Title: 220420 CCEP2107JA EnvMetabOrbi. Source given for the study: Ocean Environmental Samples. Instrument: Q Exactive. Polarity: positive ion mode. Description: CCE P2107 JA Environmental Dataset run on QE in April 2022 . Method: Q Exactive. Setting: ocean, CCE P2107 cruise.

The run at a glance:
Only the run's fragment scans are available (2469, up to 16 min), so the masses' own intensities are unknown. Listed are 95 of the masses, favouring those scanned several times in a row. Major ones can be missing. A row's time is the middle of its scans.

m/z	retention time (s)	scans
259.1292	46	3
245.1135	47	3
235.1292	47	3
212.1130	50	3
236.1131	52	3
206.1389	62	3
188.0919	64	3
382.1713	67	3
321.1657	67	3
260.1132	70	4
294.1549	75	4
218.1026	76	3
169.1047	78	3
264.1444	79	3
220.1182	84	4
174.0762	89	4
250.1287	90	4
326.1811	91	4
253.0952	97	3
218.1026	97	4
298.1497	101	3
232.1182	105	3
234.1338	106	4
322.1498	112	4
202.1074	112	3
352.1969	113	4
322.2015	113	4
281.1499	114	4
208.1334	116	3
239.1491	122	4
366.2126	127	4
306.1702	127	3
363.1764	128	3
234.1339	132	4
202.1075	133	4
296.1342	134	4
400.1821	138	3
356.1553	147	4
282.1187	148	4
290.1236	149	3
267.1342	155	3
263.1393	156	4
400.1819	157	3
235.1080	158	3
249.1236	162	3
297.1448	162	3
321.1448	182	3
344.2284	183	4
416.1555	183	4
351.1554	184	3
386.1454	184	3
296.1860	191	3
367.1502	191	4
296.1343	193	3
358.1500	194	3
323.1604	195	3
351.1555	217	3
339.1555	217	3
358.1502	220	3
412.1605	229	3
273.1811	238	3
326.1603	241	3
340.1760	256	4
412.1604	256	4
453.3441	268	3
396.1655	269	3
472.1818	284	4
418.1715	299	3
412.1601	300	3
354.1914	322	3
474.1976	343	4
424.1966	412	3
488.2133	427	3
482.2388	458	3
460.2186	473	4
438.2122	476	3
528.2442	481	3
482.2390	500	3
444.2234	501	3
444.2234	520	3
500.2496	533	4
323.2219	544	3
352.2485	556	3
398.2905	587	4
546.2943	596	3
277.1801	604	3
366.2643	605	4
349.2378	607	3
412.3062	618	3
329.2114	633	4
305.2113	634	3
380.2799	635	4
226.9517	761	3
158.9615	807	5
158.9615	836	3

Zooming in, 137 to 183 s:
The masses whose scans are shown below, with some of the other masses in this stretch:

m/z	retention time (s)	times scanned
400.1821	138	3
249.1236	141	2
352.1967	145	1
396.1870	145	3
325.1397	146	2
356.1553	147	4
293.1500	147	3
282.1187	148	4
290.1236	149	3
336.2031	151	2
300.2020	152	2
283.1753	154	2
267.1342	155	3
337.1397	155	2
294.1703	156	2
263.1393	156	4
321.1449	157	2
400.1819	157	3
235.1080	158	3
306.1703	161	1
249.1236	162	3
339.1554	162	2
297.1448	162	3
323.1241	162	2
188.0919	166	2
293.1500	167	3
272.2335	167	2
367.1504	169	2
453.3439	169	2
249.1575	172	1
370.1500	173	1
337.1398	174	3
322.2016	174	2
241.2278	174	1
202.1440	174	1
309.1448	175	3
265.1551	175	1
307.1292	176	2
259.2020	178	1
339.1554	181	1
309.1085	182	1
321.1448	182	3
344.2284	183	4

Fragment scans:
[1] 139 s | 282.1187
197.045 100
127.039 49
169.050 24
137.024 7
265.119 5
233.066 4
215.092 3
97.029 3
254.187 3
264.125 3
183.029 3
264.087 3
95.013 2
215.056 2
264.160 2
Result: Ion C10H20NO8+, likely [M+NH4]+ of C10H16O8; structure open.
Peak assignments: 127.039 = C6H7O3+ | 137.024 = C7H5O3+ | 169.050 = C8H9O4+ | 197.045 = C9H9O5+

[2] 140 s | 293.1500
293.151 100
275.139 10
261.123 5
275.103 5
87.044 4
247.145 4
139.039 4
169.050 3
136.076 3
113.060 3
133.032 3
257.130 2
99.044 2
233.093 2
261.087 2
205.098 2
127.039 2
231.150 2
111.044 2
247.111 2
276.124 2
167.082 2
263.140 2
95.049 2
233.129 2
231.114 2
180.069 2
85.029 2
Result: The ion is C15H21N2O4+.
Peak assignments: 85.029 = C4H5O2+ | 87.044 = C4H7O2+ | 95.049 = C6H7O+ | 99.044 = C5H7O2+ | 111.044 = C6H7O2+ | 113.060 = C6H9O2+ | 127.039 = C6H7O3+ | 136.076 = C8H10NO+ | 139.039 = C7H7O3+ | 167.082 = C8H11N2O2+ | 169.050 = C8H9O4+ | 180.069 = C12H8N2+• | 205.098 = C11H13N2O2+ | 231.150 = C14H19N2O+ | 233.093 = C12H13N2O3+ | 233.129 = C13H17N2O2+ | 247.145 = C14H19N2O2+ | 261.123 = C14H17N2O3+ | 263.140 = C14H19N2O3+ | 275.139 = C15H19N2O3+ | 276.124 = C15H18NO4+ | 293.151 = C15H21N2O4+ (precursor)

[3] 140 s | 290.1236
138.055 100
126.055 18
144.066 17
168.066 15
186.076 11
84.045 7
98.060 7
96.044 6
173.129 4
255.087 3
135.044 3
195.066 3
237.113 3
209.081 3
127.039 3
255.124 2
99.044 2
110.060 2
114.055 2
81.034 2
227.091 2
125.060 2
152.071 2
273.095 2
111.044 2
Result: The ion is C12H20NO7+.
Peak assignments: 84.045 = C4H6NO+ | 96.044 = C5H6NO+ | 98.060 = C5H8NO+ | 126.055 = C6H8NO2+ | 138.055 = C7H8NO2+ | 144.066 = C6H10NO3+ | 168.066 = C8H10NO3+ | 186.076 = C8H12NO4+

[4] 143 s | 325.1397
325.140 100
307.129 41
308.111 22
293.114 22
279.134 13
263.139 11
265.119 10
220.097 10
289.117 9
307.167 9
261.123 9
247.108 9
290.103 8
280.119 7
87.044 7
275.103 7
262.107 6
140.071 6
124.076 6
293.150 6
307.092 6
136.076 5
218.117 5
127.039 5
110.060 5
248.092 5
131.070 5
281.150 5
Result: The ion is C15H21N2O6+.
Peak assignments: 87.044 = C4H7O2+ | 110.060 = C6H8NO+ | 124.076 = C7H10NO+ | 127.039 = C6H7O3+ | 131.070 = C6H11O3+ | 136.076 = C8H10NO+ | 140.071 = C7H10NO2+ | 218.117 = C13H16NO2+ | 220.097 = C12H14NO3+ | 247.108 = C13H15N2O3+ | 248.092 = C13H14NO4+ | 263.139 = C14H19N2O3+ | 265.119 = C13H17N2O4+ | 275.103 = C14H15N2O4+ | 279.134 = C14H19N2O4+ | 280.119 = C14H18NO5+ | 281.150 = C14H21N2O4+ | 290.103 = C15H16NO5+ | 293.114 = C14H17N2O5+ | 307.129 = C15H19N2O5+ | 325.140 = C15H21N2O6+ (precursor)

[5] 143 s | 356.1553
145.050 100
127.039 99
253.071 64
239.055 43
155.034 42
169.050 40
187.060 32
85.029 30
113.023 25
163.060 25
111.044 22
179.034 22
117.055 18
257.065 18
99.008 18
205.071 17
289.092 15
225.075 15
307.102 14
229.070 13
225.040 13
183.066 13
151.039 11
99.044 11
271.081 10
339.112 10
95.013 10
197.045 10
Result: Ion C13H26NO10+, likely [M+NH4]+ of C13H22O10; structure open.
Peak assignments: 85.029 = C4H5O2+ | 95.013 = C5H3O2+ | 99.008 = C4H3O3+ | 99.044 = C5H7O2+ | 111.044 = C6H7O2+ | 113.023 = C5H5O3+ | 117.055 = C5H9O3+ | 127.039 = C6H7O3+ | 145.050 = C6H9O4+ | 151.039 = C8H7O3+ | 155.034 = C7H7O4+ | 163.060 = C6H11O5+ | 169.050 = C8H9O4+ | 179.034 = C9H7O4+ | 183.066 = C9H11O4+ | 187.060 = C8H11O5+ | 205.071 = C8H13O6+ | 225.040 = C10H9O6+ | 225.075 = C11H13O5+ | 229.070 = C10H13O6+ | 239.055 = C11H11O6+ | 253.071 = C12H13O6+ | 257.065 = C11H13O7+ | 271.081 = C12H15O7+ | 289.092 = C12H17O8+ | 307.102 = C12H19O9+

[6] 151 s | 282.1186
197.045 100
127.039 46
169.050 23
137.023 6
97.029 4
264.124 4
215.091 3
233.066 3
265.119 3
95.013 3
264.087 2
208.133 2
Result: Ion C10H20NO8+, likely [M+NH4]+ of C10H16O8; structure open.
Peak assignments: 127.039 = C6H7O3+ | 137.023 = C7H5O3+ | 169.050 = C8H9O4+ | 197.045 = C9H9O5+

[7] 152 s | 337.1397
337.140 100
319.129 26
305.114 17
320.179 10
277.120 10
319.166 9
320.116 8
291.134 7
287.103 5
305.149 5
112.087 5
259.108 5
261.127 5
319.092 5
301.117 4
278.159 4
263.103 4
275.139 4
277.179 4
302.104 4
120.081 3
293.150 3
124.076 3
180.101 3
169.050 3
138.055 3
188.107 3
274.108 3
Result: Ion C16H21N2O6+, likely [M+H]+ of C16H20N2O6; structure open.
Peak assignments: 120.081 = C8H10N+ | 124.076 = C7H10NO+ | 138.055 = C7H8NO2+ | 169.050 = C8H9O4+ | 188.107 = C12H14NO+ | 259.108 = C14H15N2O3+ | 263.103 = C13H15N2O4+ | 274.108 = C15H16NO4+ | 275.139 = C15H19N2O3+ | 277.120 = C14H17N2O4+ | 287.103 = C15H15N2O4+ | 291.134 = C15H19N2O4+ | 293.150 = C15H21N2O4+ | 305.114 = C15H17N2O5+ | 319.129 = C16H19N2O5+ | 337.140 = C16H21N2O6+ (precursor)

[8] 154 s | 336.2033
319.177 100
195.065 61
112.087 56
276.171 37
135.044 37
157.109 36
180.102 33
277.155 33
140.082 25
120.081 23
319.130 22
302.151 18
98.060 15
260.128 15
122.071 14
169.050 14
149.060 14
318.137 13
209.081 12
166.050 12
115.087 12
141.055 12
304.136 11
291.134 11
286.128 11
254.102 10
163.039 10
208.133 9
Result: Best ion formula, uncertain: C16H26N5O3+.
Peak assignments: 98.060 = C5H8NO+ | 112.087 = C5H10N3+ | 115.087 = C5H11N2O+ | 120.081 = C8H10N+ | 122.071 = C6H8N3+ | 135.044 = C8H7O2+ | 140.082 = C6H10N3O+ | 141.055 = C7H9O3+ | 149.060 = C9H9O2+ | 157.109 = C6H13N4O+ | 163.039 = C9H7O3+ | 166.050 = C8H8NO3+ | 180.102 = C10H14NO2+ | 208.133 = C12H18NO2+ | 209.081 = C9H11N3O3+• | 276.171 = C15H22N3O2+ | 277.155 = C15H21N2O3+ | 319.177 = C16H23N4O3+

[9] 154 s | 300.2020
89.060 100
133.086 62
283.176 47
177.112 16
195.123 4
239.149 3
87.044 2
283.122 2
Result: Likely Hexaethylene glycol, OCCOCCOCCOCCOCCOCCO (C12H26O7, [M+NH4]+).
Ranked candidates for C12H26O7 [M+NH4]+: Hexaethylene glycol, OCCOCCOCCOCCOCCOCCO: 84% | not listed: 16%
Peak assignments: 89.060 = C4H9O2+ (piece *CCOCCO) | 133.086 = C6H13O3+ (piece *CCOCCOCCO) | 195.123 = C8H19O5+ (piece *OCCOCCOCCOCCO) | 283.176 = C12H27O7+

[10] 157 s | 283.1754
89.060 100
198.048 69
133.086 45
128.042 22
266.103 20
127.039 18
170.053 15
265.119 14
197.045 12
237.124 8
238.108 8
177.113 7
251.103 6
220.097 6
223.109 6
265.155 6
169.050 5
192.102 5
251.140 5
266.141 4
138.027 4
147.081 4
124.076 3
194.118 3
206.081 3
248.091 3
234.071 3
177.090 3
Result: Appears at about the same time as scan 9, and together they fit one molecule, C12H26O7, as [M+NH4]+ there and [M+H]+ here. Going by this scan only: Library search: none. No confident formula. Small ions: 133.086 C6H13O3+, 89.060 C4H9O2+.

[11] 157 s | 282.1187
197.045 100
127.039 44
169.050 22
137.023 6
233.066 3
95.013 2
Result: Ion C10H20NO8+, likely [M+NH4]+ of C10H16O8; structure open.
Peak assignments: 127.039 = C6H7O3+ | 137.023 = C7H5O3+ | 169.050 = C8H9O4+ | 197.045 = C9H9O5+

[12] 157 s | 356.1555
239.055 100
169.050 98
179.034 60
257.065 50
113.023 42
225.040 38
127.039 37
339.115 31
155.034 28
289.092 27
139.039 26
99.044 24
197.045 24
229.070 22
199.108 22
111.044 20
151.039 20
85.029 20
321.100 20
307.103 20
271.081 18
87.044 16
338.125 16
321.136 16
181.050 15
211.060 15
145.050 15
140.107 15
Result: Ion C13H26NO10+, likely [M+NH4]+ of C13H22O10; structure open.
Peak assignments: 85.029 = C4H5O2+ | 87.044 = C4H7O2+ | 99.044 = C5H7O2+ | 111.044 = C6H7O2+ | 113.023 = C5H5O3+ | 127.039 = C6H7O3+ | 139.039 = C7H7O3+ | 145.050 = C6H9O4+ | 151.039 = C8H7O3+ | 155.034 = C7H7O4+ | 169.050 = C8H9O4+ | 179.034 = C9H7O4+ | 181.050 = C9H9O4+ | 211.060 = C10H11O5+ | 225.040 = C10H9O6+ | 239.055 = C11H11O6+ | 257.065 = C11H13O7+ | 271.081 = C12H15O7+ | 289.092 = C12H17O8+ | 307.103 = C12H19O9+

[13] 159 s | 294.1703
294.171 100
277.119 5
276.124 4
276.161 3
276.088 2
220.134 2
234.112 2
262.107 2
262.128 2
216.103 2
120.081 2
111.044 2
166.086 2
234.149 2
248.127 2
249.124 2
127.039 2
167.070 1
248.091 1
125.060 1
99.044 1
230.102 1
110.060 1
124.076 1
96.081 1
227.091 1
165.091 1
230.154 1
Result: Best ion formula, uncertain: C16H24NO4+.
Peak assignments: 96.081 = C6H10N+ | 99.044 = C5H7O2+ | 110.060 = C6H8NO+ | 111.044 = C6H7O2+ | 120.081 = C8H10N+ | 124.076 = C7H10NO+ | 125.060 = C7H9O2+ | 127.039 = C6H7O3+ | 165.091 = C10H13O2+ | 166.086 = C9H12NO2+ | 167.070 = C9H11O3+ | 216.103 = C13H14NO2+ | 220.134 = C13H18NO2+ | 230.154 = C15H20NO+ | 234.112 = C13H16NO3+ | 234.149 = C14H20NO2+ | 276.161 = C16H22NO3+ | 294.171 = C16H24NO4+ (precursor)

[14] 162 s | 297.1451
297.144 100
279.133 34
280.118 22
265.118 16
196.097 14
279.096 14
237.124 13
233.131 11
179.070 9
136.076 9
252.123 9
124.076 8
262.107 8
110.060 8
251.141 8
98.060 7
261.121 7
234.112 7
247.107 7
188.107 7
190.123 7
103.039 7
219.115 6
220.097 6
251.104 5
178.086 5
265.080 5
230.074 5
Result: The ion is C14H21N2O5+.
Peak assignments: 98.060 = C5H8NO+ | 103.039 = C4H7O3+ | 110.060 = C6H8NO+ | 124.076 = C7H10NO+ | 136.076 = C8H10NO+ | 178.086 = C10H12NO2+ | 179.070 = C10H11O3+ | 188.107 = C12H14NO+ | 190.123 = C12H16NO+ | 196.097 = C10H14NO3+ | 220.097 = C12H14NO3+ | 234.112 = C13H16NO3+ | 237.124 = C12H17N2O3+ | 247.107 = C13H15N2O3+ | 252.123 = C13H18NO4+ | 262.107 = C14H16NO4+ | 265.118 = C13H17N2O4+ | 280.118 = C14H18NO5+ | 297.144 = C14H21N2O5+ (precursor)

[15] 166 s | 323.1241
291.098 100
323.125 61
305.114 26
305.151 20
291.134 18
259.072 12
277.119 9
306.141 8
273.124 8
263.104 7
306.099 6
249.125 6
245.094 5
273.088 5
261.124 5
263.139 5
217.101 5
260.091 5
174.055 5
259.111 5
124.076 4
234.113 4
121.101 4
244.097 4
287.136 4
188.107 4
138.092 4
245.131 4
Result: Best ion formula, uncertain: C15H19N2O6+.
Peak assignments: 124.076 = C7H10NO+ | 174.055 = C10H8NO2+ | 249.125 = C13H17N2O3+ | 259.072 = C13H11N2O4+ | 261.124 = C14H17N2O3+ | 273.088 = C14H13N2O4+ | 277.119 = C14H17N2O4+ | 291.098 = C14H15N2O5+ | 305.114 = C15H17N2O5+ | 323.125 = C15H19N2O6+ (precursor)

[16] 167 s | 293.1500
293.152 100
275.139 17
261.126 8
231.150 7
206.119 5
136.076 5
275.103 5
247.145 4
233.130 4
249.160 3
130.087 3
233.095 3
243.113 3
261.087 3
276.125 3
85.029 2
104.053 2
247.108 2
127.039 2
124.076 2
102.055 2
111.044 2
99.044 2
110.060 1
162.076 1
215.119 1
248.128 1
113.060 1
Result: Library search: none. No confident formula. Mass differences fit H2O to 275.139, CO2 to 249.160, CH2O2 to 247.145, C2H4O2 to 233.130. Small ions: 162.076 C6H12NO4+, 136.076 C8H10NO+, 130.087 C6H12NO2+, 127.039 C6H7O3+, 124.076 C7H10NO+, 113.060 C6H9O2+, 111.044 C6H7O2+, 110.060 C6H8NO+, 102.055 C4H8NO2+, 99.044 C5H7O2+, 85.029 C4H5O2+.

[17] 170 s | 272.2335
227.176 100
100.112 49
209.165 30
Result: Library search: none. Candidate ion formulas, none certain: C14H30N3O2+ 0.88. Top candidate: [M+H]+ of C14H29N3O2. If C14H30N3O2+: assigned product ions: 227.176 C12H23N2O2+, 209.165 C12H21N2O+, 100.112 C6H14N+. Mass differences fit C2H7N to 227.176.

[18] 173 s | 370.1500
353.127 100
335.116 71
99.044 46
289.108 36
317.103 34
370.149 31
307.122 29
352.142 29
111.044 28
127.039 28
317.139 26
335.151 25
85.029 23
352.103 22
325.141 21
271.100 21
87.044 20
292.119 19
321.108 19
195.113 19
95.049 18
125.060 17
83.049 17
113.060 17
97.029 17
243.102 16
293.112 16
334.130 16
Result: Ion C17H24NO8+, likely [M+NH4]+ of C17H20O8; structure open.

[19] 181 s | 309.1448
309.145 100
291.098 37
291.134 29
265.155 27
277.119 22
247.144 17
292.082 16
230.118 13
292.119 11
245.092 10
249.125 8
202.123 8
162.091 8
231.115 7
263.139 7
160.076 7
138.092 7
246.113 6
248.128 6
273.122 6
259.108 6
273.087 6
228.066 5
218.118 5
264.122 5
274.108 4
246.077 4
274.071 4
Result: The ion is C15H21N2O5+. A better scan would help confirm this.
Peak assignments: 138.092 = C8H12NO+ | 160.076 = C10H10NO+ | 162.091 = C10H12NO+ | 202.123 = C13H16NO+ | 218.118 = C13H16NO2+ | 228.066 = C13H10NO3+ | 230.118 = C14H16NO2+ | 245.092 = C13H13N2O3+ | 246.077 = C13H12NO4+ | 246.113 = C14H16NO3+ | 247.144 = C14H19N2O2+ | 248.128 = C14H18NO3+ | 249.125 = C13H17N2O3+ | 259.108 = C14H15N2O3+ | 263.139 = C14H19N2O3+ | 265.155 = C14H21N2O3+ | 274.108 = C15H16NO4+ | 277.119 = C14H17N2O4+ | 291.134 = C15H19N2O4+ | 292.119 = C15H18NO5+ | 309.145 = C15H21N2O5+ (precursor)

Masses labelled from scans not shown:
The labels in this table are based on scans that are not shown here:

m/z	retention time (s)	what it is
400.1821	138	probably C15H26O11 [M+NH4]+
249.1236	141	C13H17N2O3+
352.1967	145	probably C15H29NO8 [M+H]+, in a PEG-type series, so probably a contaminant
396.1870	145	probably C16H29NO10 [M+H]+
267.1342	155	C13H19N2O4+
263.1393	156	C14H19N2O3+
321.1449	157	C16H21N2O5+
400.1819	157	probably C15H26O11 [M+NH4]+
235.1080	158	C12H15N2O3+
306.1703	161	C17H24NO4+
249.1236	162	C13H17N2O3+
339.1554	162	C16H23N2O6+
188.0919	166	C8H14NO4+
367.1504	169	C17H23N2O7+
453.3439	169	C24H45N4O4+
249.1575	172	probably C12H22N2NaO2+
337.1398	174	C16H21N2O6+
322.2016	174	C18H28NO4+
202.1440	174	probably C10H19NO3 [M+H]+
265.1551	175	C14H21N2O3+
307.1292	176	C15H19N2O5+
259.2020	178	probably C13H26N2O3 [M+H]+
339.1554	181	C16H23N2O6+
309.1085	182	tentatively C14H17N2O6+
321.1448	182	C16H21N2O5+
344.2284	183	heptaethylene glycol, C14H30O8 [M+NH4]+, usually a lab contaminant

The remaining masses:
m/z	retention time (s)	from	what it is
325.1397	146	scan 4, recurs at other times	C15H21N2O6+ (perhaps background, or a peak's tail)
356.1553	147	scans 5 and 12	probably C13H22O10 [M+NH4]+
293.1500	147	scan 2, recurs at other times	C15H21N2O4+ (perhaps background, or a peak's tail)
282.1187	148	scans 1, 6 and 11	probably C10H16O8 [M+NH4]+
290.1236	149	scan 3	C12H20NO7+
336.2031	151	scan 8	tentatively C16H26N5O3+
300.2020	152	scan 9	likely Hexaethylene glycol, C12H26O7 [M+NH4]+, usually a lab contaminant
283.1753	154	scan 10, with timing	probably [M+H]+ of the molecule that gives 300.2020 (likely Hexaethylene glycol), usually a lab contaminant
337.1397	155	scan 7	probably C16H20N2O6 [M+H]+
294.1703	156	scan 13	tentatively C16H24NO4+
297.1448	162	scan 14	C14H21N2O5+
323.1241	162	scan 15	tentatively C15H19N2O6+
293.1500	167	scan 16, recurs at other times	not assigned (perhaps background, or a peak's tail)
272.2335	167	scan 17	not assigned
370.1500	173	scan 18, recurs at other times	probably C17H20O8 [M+NH4]+ (perhaps background, or a peak's tail)
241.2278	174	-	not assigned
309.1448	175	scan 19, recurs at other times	probably C15H21N2O5+ (perhaps background, or a peak's tail)

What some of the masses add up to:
- At 152 s, 2 masses probably come from one molecule, likely Hexaethylene glycol (C12H26O7), usually a lab contaminant: 300.2020 [M+NH4]+ and 283.1753 [M+H]+.